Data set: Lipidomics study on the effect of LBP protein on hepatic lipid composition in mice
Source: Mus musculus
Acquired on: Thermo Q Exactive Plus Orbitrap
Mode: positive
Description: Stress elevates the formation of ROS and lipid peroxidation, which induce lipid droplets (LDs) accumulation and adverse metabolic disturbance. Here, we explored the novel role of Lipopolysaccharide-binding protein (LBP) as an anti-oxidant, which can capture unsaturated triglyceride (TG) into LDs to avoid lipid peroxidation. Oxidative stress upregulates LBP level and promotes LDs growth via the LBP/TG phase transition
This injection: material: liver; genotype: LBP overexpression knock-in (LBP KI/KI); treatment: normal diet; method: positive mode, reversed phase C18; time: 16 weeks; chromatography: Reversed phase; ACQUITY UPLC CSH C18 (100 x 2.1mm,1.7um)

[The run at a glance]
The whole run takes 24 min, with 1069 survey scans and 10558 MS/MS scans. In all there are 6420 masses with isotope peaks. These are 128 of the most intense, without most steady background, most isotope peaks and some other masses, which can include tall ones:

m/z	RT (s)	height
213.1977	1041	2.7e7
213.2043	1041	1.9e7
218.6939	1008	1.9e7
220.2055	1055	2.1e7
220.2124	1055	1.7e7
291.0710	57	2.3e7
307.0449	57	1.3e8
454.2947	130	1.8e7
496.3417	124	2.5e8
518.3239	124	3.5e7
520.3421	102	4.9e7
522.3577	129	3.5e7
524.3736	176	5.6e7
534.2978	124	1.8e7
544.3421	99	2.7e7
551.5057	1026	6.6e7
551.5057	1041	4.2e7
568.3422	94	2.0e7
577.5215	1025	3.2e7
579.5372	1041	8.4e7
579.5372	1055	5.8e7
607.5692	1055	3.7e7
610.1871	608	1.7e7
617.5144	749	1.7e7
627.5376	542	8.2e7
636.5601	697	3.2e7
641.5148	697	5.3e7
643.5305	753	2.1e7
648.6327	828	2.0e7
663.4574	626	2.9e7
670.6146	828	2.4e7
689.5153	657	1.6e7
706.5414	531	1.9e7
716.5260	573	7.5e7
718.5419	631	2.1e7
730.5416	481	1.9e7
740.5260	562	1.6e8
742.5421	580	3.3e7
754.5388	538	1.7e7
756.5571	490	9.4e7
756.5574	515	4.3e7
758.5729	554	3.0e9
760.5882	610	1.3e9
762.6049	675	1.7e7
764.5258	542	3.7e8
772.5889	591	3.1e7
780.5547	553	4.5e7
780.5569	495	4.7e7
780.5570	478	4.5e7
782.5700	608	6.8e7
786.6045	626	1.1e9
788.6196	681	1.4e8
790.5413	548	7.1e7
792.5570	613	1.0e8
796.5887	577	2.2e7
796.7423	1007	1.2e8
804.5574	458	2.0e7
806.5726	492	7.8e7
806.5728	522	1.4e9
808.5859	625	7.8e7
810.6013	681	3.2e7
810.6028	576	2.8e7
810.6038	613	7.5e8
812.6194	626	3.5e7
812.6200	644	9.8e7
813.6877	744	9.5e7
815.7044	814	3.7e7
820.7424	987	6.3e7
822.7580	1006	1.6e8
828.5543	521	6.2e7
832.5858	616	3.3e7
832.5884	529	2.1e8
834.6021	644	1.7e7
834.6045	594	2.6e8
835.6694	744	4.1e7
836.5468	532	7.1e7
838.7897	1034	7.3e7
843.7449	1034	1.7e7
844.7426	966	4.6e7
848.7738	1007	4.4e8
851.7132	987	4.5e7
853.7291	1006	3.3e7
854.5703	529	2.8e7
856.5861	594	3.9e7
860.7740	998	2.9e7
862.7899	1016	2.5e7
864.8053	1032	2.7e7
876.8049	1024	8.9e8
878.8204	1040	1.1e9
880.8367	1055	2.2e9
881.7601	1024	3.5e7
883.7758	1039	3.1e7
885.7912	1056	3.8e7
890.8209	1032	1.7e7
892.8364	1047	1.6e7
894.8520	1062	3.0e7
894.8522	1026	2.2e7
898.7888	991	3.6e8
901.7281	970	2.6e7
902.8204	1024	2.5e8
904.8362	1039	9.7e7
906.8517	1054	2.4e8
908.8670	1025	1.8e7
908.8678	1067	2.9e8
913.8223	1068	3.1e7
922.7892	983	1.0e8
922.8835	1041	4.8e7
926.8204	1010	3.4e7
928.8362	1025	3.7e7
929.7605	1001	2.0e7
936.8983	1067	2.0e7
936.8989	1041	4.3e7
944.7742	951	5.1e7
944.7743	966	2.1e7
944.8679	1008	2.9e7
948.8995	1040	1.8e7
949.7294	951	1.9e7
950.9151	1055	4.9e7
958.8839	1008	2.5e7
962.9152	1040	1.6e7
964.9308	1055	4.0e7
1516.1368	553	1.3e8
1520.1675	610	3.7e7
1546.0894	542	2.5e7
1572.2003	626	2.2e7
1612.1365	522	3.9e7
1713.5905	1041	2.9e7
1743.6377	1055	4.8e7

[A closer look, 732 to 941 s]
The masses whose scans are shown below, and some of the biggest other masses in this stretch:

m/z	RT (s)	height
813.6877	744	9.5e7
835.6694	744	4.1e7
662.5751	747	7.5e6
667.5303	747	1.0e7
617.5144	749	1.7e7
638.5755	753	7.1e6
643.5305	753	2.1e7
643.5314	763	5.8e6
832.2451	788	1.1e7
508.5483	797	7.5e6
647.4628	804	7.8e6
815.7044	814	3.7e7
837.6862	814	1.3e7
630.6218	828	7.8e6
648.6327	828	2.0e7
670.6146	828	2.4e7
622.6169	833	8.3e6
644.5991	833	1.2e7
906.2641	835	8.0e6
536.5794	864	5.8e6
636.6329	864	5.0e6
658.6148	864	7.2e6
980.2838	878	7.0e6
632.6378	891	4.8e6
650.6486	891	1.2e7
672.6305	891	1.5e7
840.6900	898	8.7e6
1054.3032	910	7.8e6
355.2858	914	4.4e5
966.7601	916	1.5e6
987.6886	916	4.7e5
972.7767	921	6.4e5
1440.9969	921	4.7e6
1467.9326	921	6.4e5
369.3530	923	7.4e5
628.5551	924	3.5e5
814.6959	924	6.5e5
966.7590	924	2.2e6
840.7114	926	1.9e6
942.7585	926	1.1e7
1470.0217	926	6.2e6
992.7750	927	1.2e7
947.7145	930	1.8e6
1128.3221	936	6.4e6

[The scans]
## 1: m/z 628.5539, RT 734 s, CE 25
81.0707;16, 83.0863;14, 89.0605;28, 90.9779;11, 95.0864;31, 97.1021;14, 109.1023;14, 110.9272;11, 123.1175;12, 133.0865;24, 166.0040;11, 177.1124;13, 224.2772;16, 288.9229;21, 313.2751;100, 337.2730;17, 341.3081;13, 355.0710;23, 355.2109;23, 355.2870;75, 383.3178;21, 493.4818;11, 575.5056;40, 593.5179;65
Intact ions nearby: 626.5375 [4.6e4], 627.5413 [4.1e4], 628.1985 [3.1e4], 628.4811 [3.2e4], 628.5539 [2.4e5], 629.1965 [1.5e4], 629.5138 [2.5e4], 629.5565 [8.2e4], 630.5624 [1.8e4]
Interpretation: Ion formula probably C37H74NO6+. (p = 0.85).
Fragment ions: 593.5179 = C37H69O5+ loss of H2O + NH3 | 493.4818 = C36H61+ | 383.3178 = C23H43O4+ | 355.2870 = C21H39O4+ | 341.3081 = C21H41O3+ | 123.1175 = C9H15+ | 109.1023 = C8H13+ | 97.1021 = C7H13+ | 95.0864 = C7H11+ | 83.0863 = C6H11+ | 81.0707 = C6H9+

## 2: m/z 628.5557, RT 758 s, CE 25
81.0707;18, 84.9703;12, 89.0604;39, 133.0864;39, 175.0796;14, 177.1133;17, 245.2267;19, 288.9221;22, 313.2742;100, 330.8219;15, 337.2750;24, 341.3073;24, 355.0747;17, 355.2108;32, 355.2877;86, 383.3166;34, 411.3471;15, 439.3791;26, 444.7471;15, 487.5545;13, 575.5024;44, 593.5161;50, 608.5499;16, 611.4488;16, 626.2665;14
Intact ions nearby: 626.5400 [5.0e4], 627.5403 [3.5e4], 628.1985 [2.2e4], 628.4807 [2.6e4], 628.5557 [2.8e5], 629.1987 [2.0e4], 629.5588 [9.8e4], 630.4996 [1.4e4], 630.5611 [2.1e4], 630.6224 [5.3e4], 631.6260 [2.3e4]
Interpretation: triacylglycerol; TG 34:0; C37H70O6; [M+NH4]+.
Fragment ions: 355.2877 = C21H39O4+ | 341.3073 = C21H41O3+ | 81.0707 = C6H9+

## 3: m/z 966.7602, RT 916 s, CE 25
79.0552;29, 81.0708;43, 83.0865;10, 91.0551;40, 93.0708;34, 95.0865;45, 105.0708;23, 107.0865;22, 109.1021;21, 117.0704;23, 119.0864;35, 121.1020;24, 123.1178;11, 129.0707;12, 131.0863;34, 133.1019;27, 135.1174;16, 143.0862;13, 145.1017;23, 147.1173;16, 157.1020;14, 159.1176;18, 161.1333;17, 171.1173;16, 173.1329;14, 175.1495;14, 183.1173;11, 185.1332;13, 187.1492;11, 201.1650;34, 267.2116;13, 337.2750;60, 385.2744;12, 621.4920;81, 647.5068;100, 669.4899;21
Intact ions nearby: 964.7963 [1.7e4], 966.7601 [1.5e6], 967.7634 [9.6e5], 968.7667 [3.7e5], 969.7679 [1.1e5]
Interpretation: [M+NH4]+ of TG 60:13, C63H96O6 (rule-based lipid annotation).
Fragment ions: 647.5068 = C43H67O4+ | 621.4920 = C41H65O4+ | 201.1650 = C15H21+ | 187.1492 = C14H19+ | 185.1332 = C14H17+ | 175.1495 = C13H19+ | 171.1173 = C13H15+ | 161.1333 = C12H17+ | 159.1176 = C12H15+ | 157.1020 = C12H13+ | 147.1173 = C11H15+ | 145.1017 = C11H13+ | 143.0862 = C11H11+ | 135.1174 = C10H15+ | 133.1019 = C10H13+ | 131.0863 = C10H11+ | 129.0707 = C10H9+ | 123.1178 = C9H15+ | 121.1020 = C9H13+ | 119.0864 = C9H11+ | 117.0704 = C9H9+ | 109.1021 = C8H13+ | 107.0865 = C8H11+ | 105.0708 = C8H9+ | 95.0865 = C7H11+ | 93.0708 = C7H9+ | 91.0551 = C7H7+ | 83.0865 = C6H11+ | 81.0708 = C6H9+ | 79.0552 = C6H7+

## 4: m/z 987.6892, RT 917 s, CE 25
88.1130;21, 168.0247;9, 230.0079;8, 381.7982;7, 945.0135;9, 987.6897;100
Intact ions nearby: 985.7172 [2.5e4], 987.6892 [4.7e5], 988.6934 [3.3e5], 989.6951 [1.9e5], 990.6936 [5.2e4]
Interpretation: Elutes with scan 3, and together they fit one molecule, C63H96O6, as [M+NH4]+ there and [M+K]+ here. So this ion is probably C63H96KO6+.

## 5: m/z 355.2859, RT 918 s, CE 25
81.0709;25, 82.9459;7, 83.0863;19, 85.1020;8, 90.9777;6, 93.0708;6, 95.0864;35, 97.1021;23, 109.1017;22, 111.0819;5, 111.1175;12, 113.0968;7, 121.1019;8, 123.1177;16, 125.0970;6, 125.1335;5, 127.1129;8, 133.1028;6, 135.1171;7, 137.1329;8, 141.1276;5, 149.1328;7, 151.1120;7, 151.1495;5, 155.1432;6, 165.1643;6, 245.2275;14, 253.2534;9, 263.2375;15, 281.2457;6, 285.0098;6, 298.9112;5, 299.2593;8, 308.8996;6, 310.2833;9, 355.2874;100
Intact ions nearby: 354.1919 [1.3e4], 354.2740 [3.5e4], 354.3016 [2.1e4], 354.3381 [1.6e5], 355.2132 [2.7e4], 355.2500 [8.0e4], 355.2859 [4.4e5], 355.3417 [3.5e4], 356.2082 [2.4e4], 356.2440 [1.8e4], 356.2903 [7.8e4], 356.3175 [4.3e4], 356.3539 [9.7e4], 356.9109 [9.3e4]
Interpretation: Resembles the [M+H-H2O]+ spectrum of 9,10-Dihydroxystearic acid (CCCCCCCCC(O)C(O)CCCCCCCC(=O)O, m/z 299.2581); the precursor differs by +C3H4O. 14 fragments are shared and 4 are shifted. Ion formula C21H39O4+. The scaffold is a hypothesis.
Fragment ions: 355.2874 = precursor | 245.2275 = C18H29+ | 133.1028 = C10H13+ | 127.1129 = C8H15O+ | 125.0970 = C8H13O+ | 123.1177 = C9H15+ | 113.0968 = C7H13O+ | 111.1175 = C8H15+ | 111.0819 = C7H11O+ | 109.1017 = C8H13+ | 97.1021 = C7H13+ | 95.0864 = C7H11+ | 85.1020 = C6H13+ | 83.0863 = C6H11+ | 81.0709 = C6H9+

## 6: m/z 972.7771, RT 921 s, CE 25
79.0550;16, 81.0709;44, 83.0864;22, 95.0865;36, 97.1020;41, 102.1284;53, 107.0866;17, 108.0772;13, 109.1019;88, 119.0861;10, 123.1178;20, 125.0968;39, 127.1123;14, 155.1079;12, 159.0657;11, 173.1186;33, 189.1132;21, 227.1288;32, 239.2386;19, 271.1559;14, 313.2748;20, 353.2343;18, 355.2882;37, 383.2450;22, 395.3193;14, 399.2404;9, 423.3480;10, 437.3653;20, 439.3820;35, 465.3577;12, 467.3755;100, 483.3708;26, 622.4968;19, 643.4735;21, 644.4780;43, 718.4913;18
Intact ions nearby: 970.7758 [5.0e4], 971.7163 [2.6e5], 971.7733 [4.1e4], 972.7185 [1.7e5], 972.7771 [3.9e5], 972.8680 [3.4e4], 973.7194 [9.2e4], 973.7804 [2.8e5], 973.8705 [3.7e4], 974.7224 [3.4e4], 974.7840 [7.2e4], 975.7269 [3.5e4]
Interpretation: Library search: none. No formula scored well. Small ions: 173.1186 C9H17O3+, 155.1079 C9H15O2+, 125.0968 C8H13O+, 123.1178 C9H15+, 119.0861 C9H11+, 109.1019 C8H13+, 107.0866 C8H11+, 102.1284 C6H16N+, 97.1020 C7H13+, 95.0865 C7H11+, 83.0864 C6H11+, 81.0709 C6H9+, 79.0550 C6H7+.

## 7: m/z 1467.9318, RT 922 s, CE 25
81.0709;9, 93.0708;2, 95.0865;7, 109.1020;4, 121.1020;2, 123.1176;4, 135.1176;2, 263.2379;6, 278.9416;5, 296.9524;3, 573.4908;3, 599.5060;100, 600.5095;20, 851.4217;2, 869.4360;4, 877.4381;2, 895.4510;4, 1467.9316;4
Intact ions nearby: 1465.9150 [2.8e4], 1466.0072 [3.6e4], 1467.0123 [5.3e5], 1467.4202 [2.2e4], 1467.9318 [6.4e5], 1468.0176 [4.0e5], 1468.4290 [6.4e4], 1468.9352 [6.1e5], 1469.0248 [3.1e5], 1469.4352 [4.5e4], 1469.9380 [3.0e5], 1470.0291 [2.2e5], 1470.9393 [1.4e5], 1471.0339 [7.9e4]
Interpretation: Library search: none. No formula scored well. Small ions: 95.0865 C7H11+, 81.0709 C6H9+.

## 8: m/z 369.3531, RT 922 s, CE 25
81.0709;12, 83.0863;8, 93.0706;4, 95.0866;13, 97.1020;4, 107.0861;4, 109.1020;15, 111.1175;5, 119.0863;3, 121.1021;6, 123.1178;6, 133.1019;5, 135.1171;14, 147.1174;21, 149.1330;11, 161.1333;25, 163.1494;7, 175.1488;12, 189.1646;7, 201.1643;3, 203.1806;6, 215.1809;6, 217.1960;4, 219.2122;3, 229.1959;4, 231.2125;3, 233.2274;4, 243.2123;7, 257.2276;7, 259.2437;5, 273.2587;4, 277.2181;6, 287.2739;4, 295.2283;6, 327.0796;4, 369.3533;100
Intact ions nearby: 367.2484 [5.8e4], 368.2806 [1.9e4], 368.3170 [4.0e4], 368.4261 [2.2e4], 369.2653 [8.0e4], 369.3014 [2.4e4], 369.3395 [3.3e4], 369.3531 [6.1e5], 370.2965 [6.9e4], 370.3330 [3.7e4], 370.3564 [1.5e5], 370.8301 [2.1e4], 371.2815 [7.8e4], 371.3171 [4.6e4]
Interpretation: Tentatively Cholesterol, CC(C)CCCC(C)C1CCC2C3CC=C4CC(O)CCC4(C)C3CCC12C or a related isomer (C27H46O, [M+H-H2O]+). (p = 0.60). Class: Steroids and steroid derivatives.
Chance of each structure for C27H46O [M+H-H2O]+: 30% Cholesterol, CC(C)CCCC(C)C1CCC2C3CC=C4CC(O)CCC4(C)C3CCC12C | 70% other
Fragment ions: 369.3533 = precursor | 259.2437 = C19H31+ | 257.2276 = C19H29+ | 243.2123 = C18H27+ | 233.2274 = C17H29+ | 231.2125 = C17H27+ | 219.2122 = C16H27+ | 217.1960 = C16H25+ | 215.1809 = C16H23+ | 203.1806 = C15H23+ | 189.1646 = C14H21+ | 175.1488 = C13H19+ | 163.1494 = C12H19+ | 161.1333 = C12H17+ | 149.1330 = C11H17+ | 147.1174 = C11H15+ | 135.1171 = C10H15+ | 133.1019 = C10H13+ | 123.1178 = C9H15+ | 121.1021 = C9H13+ | 119.0863 = C9H11+ | 111.1175 = C8H15+ | 109.1020 = C8H13+ | 107.0861 = C8H11+ | 97.1020 = C7H13+ | 95.0866 = C7H11+ | 93.0706 = C7H9+ | 83.0863 = C6H11+ | 81.0709 = C6H9+

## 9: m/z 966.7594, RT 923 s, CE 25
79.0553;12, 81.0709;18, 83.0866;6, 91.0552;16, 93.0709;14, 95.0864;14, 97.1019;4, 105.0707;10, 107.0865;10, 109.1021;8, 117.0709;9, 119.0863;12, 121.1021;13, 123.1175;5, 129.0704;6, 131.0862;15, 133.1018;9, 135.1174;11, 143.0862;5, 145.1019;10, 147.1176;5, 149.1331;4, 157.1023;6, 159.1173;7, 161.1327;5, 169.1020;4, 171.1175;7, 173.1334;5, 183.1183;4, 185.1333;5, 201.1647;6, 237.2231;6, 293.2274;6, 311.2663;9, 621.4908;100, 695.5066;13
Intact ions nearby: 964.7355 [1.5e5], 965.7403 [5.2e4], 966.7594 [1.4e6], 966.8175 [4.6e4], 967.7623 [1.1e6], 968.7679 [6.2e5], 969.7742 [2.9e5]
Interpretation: Level 3: TG 60:13 | C63H96O6 | [M+NH4]+.
Fragment ions: 621.4908 = C41H65O4+ | 237.2231 = C16H29O+ | 201.1647 = C15H21+ | 185.1333 = C14H17+ | 173.1334 = C13H17+ | 171.1175 = C13H15+ | 159.1173 = C12H15+ | 157.1023 = C12H13+ | 149.1331 = C11H17+ | 147.1176 = C11H15+ | 145.1019 = C11H13+ | 143.0862 = C11H11+ | 135.1174 = C10H15+ | 133.1018 = C10H13+ | 131.0862 = C10H11+ | 129.0704 = C10H9+ | 123.1175 = C9H15+ | 121.1021 = C9H13+ | 119.0863 = C9H11+ | 117.0709 = C9H9+ | 109.1021 = C8H13+ | 107.0865 = C8H11+ | 105.0707 = C8H9+ | 97.1019 = C7H13+ | 95.0864 = C7H11+ | 93.0709 = C7H9+ | 91.0552 = C7H7+ | 83.0866 = C6H11+ | 81.0709 = C6H9+ | 79.0553 = C6H7+

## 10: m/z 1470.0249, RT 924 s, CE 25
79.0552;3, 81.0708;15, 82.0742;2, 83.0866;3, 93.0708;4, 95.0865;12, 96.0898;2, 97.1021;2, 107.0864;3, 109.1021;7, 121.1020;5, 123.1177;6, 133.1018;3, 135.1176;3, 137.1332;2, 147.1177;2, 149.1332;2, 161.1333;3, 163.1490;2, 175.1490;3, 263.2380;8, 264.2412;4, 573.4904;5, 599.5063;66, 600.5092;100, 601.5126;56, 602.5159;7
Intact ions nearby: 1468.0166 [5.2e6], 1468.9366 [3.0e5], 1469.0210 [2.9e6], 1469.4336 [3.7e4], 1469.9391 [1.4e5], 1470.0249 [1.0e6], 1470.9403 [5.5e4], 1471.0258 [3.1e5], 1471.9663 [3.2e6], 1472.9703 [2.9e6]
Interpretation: The ion is C81H148NO17P2+. What was isolated is the M+1 isotope of that ion.

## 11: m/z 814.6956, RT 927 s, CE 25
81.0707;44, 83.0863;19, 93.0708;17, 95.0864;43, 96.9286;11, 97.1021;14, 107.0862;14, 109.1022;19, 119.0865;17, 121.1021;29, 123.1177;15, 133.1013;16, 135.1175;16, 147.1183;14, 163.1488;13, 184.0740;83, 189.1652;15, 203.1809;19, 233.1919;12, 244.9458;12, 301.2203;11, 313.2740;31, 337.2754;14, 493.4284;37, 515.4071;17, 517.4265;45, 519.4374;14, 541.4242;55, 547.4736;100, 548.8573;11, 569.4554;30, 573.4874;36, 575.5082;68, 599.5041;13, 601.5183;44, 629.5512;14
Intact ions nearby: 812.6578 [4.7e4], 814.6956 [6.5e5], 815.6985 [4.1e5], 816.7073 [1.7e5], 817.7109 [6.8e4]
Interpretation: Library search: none. No formula scored well. Small ions: 147.1183 C11H15+, 135.1175 C10H15+, 123.1177 C9H15+, 121.1021 C9H13+, 119.0865 C9H11+, 109.1022 C8H13+, 107.0862 C8H11+, 97.1021 C7H13+, 95.0864 C7H11+, 93.0708 C7H9+, 83.0863 C6H11+, 81.0707 C6H9+.

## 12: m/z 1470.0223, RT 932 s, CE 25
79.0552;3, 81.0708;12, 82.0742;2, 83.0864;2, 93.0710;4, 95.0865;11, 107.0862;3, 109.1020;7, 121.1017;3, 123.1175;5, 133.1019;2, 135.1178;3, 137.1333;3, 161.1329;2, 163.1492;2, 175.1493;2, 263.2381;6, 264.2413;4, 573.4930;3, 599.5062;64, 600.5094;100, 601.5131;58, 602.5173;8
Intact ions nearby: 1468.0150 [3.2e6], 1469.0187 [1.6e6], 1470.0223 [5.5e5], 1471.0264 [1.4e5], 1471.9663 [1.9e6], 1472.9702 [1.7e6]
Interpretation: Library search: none. No formula scored well. Small ions: 123.1175 C9H15+, 109.1020 C8H13+, 95.0865 C7H11+, 81.0708 C6H9+.

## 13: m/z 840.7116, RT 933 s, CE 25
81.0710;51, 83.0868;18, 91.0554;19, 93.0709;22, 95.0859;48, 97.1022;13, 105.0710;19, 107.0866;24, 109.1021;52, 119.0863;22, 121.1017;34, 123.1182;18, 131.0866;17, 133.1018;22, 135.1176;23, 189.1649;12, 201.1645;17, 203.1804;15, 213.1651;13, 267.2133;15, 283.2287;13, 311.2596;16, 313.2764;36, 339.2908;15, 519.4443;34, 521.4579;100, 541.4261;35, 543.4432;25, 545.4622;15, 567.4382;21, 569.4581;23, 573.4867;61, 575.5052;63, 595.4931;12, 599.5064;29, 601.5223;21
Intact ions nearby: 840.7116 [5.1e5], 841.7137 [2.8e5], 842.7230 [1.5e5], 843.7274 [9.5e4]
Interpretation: The ion is C53H94NO6+. (p = 0.99). Class: Glycerolipids.
Fragment ions: 601.5223 = C39H69O4+ | 599.5064 = C39H67O4+ | 545.4622 = C35H61O4+ | 519.4443 = C33H59O4+ | 313.2764 = C19H37O3+ | 311.2596 = C19H35O3+ | 283.2287 = C17H31O3+ | 267.2133 = C20H27+ | 213.1651 = C16H21+ | 203.1804 = C15H23+ | 201.1645 = C15H21+ | 189.1649 = C14H21+ | 135.1176 = C10H15+ | 133.1018 = C10H13+ | 131.0866 = C10H11+ | 123.1182 = C9H15+ | 121.1017 = C9H13+ | 119.0863 = C9H11+ | 109.1021 = C8H13+ | 107.0866 = C8H11+ | 105.0710 = C8H9+ | 97.1022 = C7H13+ | 95.0859 = C7H11+ | 93.0709 = C7H9+ | 91.0554 = C7H7+ | 83.0868 = C6H11+ | 81.0710 = C6H9+

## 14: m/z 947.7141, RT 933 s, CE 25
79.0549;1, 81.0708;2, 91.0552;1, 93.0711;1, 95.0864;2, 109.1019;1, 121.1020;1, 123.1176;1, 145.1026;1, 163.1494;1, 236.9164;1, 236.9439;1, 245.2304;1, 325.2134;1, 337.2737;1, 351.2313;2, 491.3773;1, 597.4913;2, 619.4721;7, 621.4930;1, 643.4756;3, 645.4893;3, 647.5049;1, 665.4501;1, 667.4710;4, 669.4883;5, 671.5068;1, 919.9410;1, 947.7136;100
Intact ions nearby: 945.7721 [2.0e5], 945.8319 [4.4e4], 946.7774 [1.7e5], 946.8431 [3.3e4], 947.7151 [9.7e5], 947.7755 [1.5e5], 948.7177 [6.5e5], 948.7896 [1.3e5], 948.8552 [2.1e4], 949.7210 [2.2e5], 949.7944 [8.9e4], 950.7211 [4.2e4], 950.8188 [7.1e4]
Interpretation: The ion is C61H96NaO6+. (p = 0.95). Class: Glycerolipids.
Fragment ions: 947.7136 = precursor | 647.5049 = C41H68NaO4+ | 645.4893 = C41H66NaO4+ | 491.3773 = C30H51O5+ | 351.2313 = C22H32NaO2+ | 337.2737 = C19H38NaO3+ | 163.1494 = C12H19+ | 145.1026 = C11H13+ | 123.1176 = C9H15+ | 121.1020 = C9H13+ | 109.1019 = C8H13+ | 95.0864 = C7H11+ | 93.0711 = C7H9+ | 91.0552 = C7H7+ | 81.0708 = C6H9+ | 79.0549 = C6H7+

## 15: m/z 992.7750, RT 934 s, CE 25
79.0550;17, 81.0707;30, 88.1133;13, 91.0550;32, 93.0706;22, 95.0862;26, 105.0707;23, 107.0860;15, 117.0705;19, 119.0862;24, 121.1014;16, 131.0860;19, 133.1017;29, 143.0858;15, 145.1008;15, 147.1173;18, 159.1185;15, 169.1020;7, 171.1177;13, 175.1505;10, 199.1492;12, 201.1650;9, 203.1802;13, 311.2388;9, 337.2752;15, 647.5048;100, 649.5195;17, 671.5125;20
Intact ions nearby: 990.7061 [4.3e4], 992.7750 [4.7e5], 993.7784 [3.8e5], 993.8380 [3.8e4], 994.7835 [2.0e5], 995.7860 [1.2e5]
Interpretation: The ion is C65H102NO6+. (p = 1.00). Class: Glycerolipids.
Fragment ions: 671.5125 = C48H65NO+• | 311.2388 = C22H31O+ | 203.1802 = C15H23+ | 201.1650 = C15H21+ | 199.1492 = C15H19+ | 175.1505 = C13H19+ | 171.1177 = C13H15+ | 169.1020 = C13H13+ | 159.1185 = C12H15+ | 147.1173 = C11H15+ | 143.0858 = C11H11+ | 133.1017 = C10H13+ | 131.0860 = C10H11+ | 121.1014 = C9H13+ | 119.0862 = C9H11+ | 117.0705 = C9H9+ | 107.0860 = C8H11+ | 105.0707 = C8H9+ | 95.0862 = C7H11+ | 93.0706 = C7H9+ | 91.0550 = C7H7+ | 81.0707 = C6H9+ | 79.0550 = C6H7+

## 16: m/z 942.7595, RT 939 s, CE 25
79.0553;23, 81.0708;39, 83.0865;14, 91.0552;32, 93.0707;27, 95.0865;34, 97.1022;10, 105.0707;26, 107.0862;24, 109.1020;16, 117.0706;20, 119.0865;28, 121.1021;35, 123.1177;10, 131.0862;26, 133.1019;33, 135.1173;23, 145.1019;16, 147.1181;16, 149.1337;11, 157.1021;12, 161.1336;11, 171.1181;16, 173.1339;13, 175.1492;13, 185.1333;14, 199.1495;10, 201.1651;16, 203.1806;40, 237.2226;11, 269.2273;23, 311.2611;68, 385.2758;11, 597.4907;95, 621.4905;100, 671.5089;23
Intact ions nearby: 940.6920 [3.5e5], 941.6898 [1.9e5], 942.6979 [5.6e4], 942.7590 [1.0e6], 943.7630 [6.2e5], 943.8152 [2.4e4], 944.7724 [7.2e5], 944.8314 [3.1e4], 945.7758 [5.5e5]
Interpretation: [M+NH4]+ of TG 58:11, C61H96O6 (rule-based lipid annotation).
Fragment ions: 671.5089 = C45H67O4+ | 597.4907 = C39H65O4+ | 385.2758 = C25H37O3+ | 311.2611 = C19H35O3+ | 237.2226 = C16H29O+ | 203.1806 = C15H23+ | 201.1651 = C15H21+ | 199.1495 = C15H19+ | 185.1333 = C14H17+ | 175.1492 = C13H19+ | 173.1339 = C13H17+ | 171.1181 = C13H15+ | 161.1336 = C12H17+ | 157.1021 = C12H13+ | 149.1337 = C11H17+ | 147.1181 = C11H15+ | 145.1019 = C11H13+ | 135.1173 = C10H15+ | 133.1019 = C10H13+ | 131.0862 = C10H11+ | 123.1177 = C9H15+ | 121.1021 = C9H13+ | 119.0865 = C9H11+ | 117.0706 = C9H9+ | 109.1020 = C8H13+ | 107.0862 = C8H11+ | 105.0707 = C8H9+ | 97.1022 = C7H13+ | 95.0865 = C7H11+ | 93.0707 = C7H9+ | 91.0552 = C7H7+ | 83.0865 = C6H11+ | 81.0708 = C6H9+ | 79.0553 = C6H7+

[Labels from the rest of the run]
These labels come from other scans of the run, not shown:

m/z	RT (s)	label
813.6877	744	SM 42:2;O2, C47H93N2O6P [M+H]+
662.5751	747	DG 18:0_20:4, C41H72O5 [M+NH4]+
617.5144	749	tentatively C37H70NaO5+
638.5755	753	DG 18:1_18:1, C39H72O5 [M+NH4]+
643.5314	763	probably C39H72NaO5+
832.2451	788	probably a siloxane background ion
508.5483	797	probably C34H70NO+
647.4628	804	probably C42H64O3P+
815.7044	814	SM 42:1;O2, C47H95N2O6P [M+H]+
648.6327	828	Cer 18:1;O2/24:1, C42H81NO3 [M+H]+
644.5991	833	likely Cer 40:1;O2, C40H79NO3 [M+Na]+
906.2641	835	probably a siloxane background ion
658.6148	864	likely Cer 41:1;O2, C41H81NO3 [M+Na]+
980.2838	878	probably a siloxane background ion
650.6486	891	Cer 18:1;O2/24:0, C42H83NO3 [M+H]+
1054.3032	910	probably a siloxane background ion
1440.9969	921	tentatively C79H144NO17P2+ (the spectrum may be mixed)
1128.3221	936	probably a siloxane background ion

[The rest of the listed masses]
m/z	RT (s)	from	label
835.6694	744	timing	probably [M+Na]+ of the molecule that gives 813.6877 (SM 42:2;O2)
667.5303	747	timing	probably [M+Na]+ of the molecule that gives 662.5751 (DG 18:0_20:4)
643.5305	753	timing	probably [M+Na]+ of the molecule that gives 638.5755 (DG 18:1_18:1)
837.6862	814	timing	probably [M+Na]+ of the molecule that gives 815.7044 (SM 42:1;O2)
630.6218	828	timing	probably [M+H-H2O]+ of the molecule that gives 648.6327 (Cer 18:1;O2/24:1)
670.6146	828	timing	probably [M+Na]+ of the molecule that gives 648.6327 (Cer 18:1;O2/24:1)
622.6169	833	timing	probably [M+H]+ of the molecule that gives 644.5991 (likely Cer 40:1;O2)
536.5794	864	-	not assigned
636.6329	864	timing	probably [M+H]+ of the molecule that gives 658.6148 (likely Cer 41:1;O2)
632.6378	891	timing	probably [M+H-H2O]+ of the molecule that gives 650.6486 (Cer 18:1;O2/24:0)
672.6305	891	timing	probably [M+Na]+ of the molecule that gives 650.6486 (Cer 18:1;O2/24:0)
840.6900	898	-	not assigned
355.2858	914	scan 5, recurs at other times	C21H39O4+ (perhaps background, or a peak's tail)
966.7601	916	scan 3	TG 60:13, C63H96O6 [M+NH4]+
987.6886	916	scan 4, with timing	probably [M+K]+ of the molecule that gives 966.7601 (TG 60:13)
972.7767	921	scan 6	not assigned
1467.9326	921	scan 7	not assigned
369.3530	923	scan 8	tentatively Cholesterol or an isomer, C27H46O [M+H-H2O]+
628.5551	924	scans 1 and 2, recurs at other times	TG 34:0, C37H70O6 [M+NH4]+ (perhaps background, or a peak's tail)
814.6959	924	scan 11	not assigned
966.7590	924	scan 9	TG 60:13, C63H96O6 [M+NH4]+
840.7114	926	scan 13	C53H94NO6+
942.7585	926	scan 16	TG 58:11, C61H96O6 [M+NH4]+
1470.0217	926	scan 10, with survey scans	probably an isotope peak of 1467.0112
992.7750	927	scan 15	C65H102NO6+
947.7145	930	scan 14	C61H96NaO6+

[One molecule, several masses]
- At 744 s, 2 masses probably come from one molecule, SM 42:2;O2 (C47H93N2O6P): 813.6877 [M+H]+ and 835.6694 [M+Na]+.
- At 747 s, 2 masses probably come from one molecule, DG 18:0_20:4 (C41H72O5): 662.5751 [M+NH4]+ and 667.5303 [M+Na]+.
- At 753 s, 2 masses probably come from one molecule, DG 18:1_18:1 (C39H72O5): 638.5755 [M+NH4]+ and 643.5305 [M+Na]+.
- At 814 s, 2 masses probably come from one molecule, SM 42:1;O2 (C47H95N2O6P): 815.7044 [M+H]+ and 837.6862 [M+Na]+.
- At 828 s, 3 masses probably come from one molecule, Cer 18:1;O2/24:1 (C42H81NO3): 648.6327 [M+H]+, 670.6146 [M+Na]+ and 630.6218 [M+H-H2O]+.
- At 833 s, 2 masses probably come from one molecule, likely Cer 40:1;O2 (C40H79NO3): 644.5991 [M+Na]+ and 622.6169 [M+H]+.
- At 864 s, 2 masses probably come from one molecule, likely Cer 41:1;O2 (C41H81NO3): 658.6148 [M+Na]+ and 636.6329 [M+H]+.
- At 891 s, 3 masses probably come from one molecule, Cer 18:1;O2/24:0 (C42H83NO3): 650.6486 [M+H]+, 672.6305 [M+Na]+ and 632.6378 [M+H-H2O]+.
- At 916 s, 2 masses probably come from one molecule, TG 60:13 (C63H96O6): 966.7601 [M+NH4]+ and 987.6886 [M+K]+.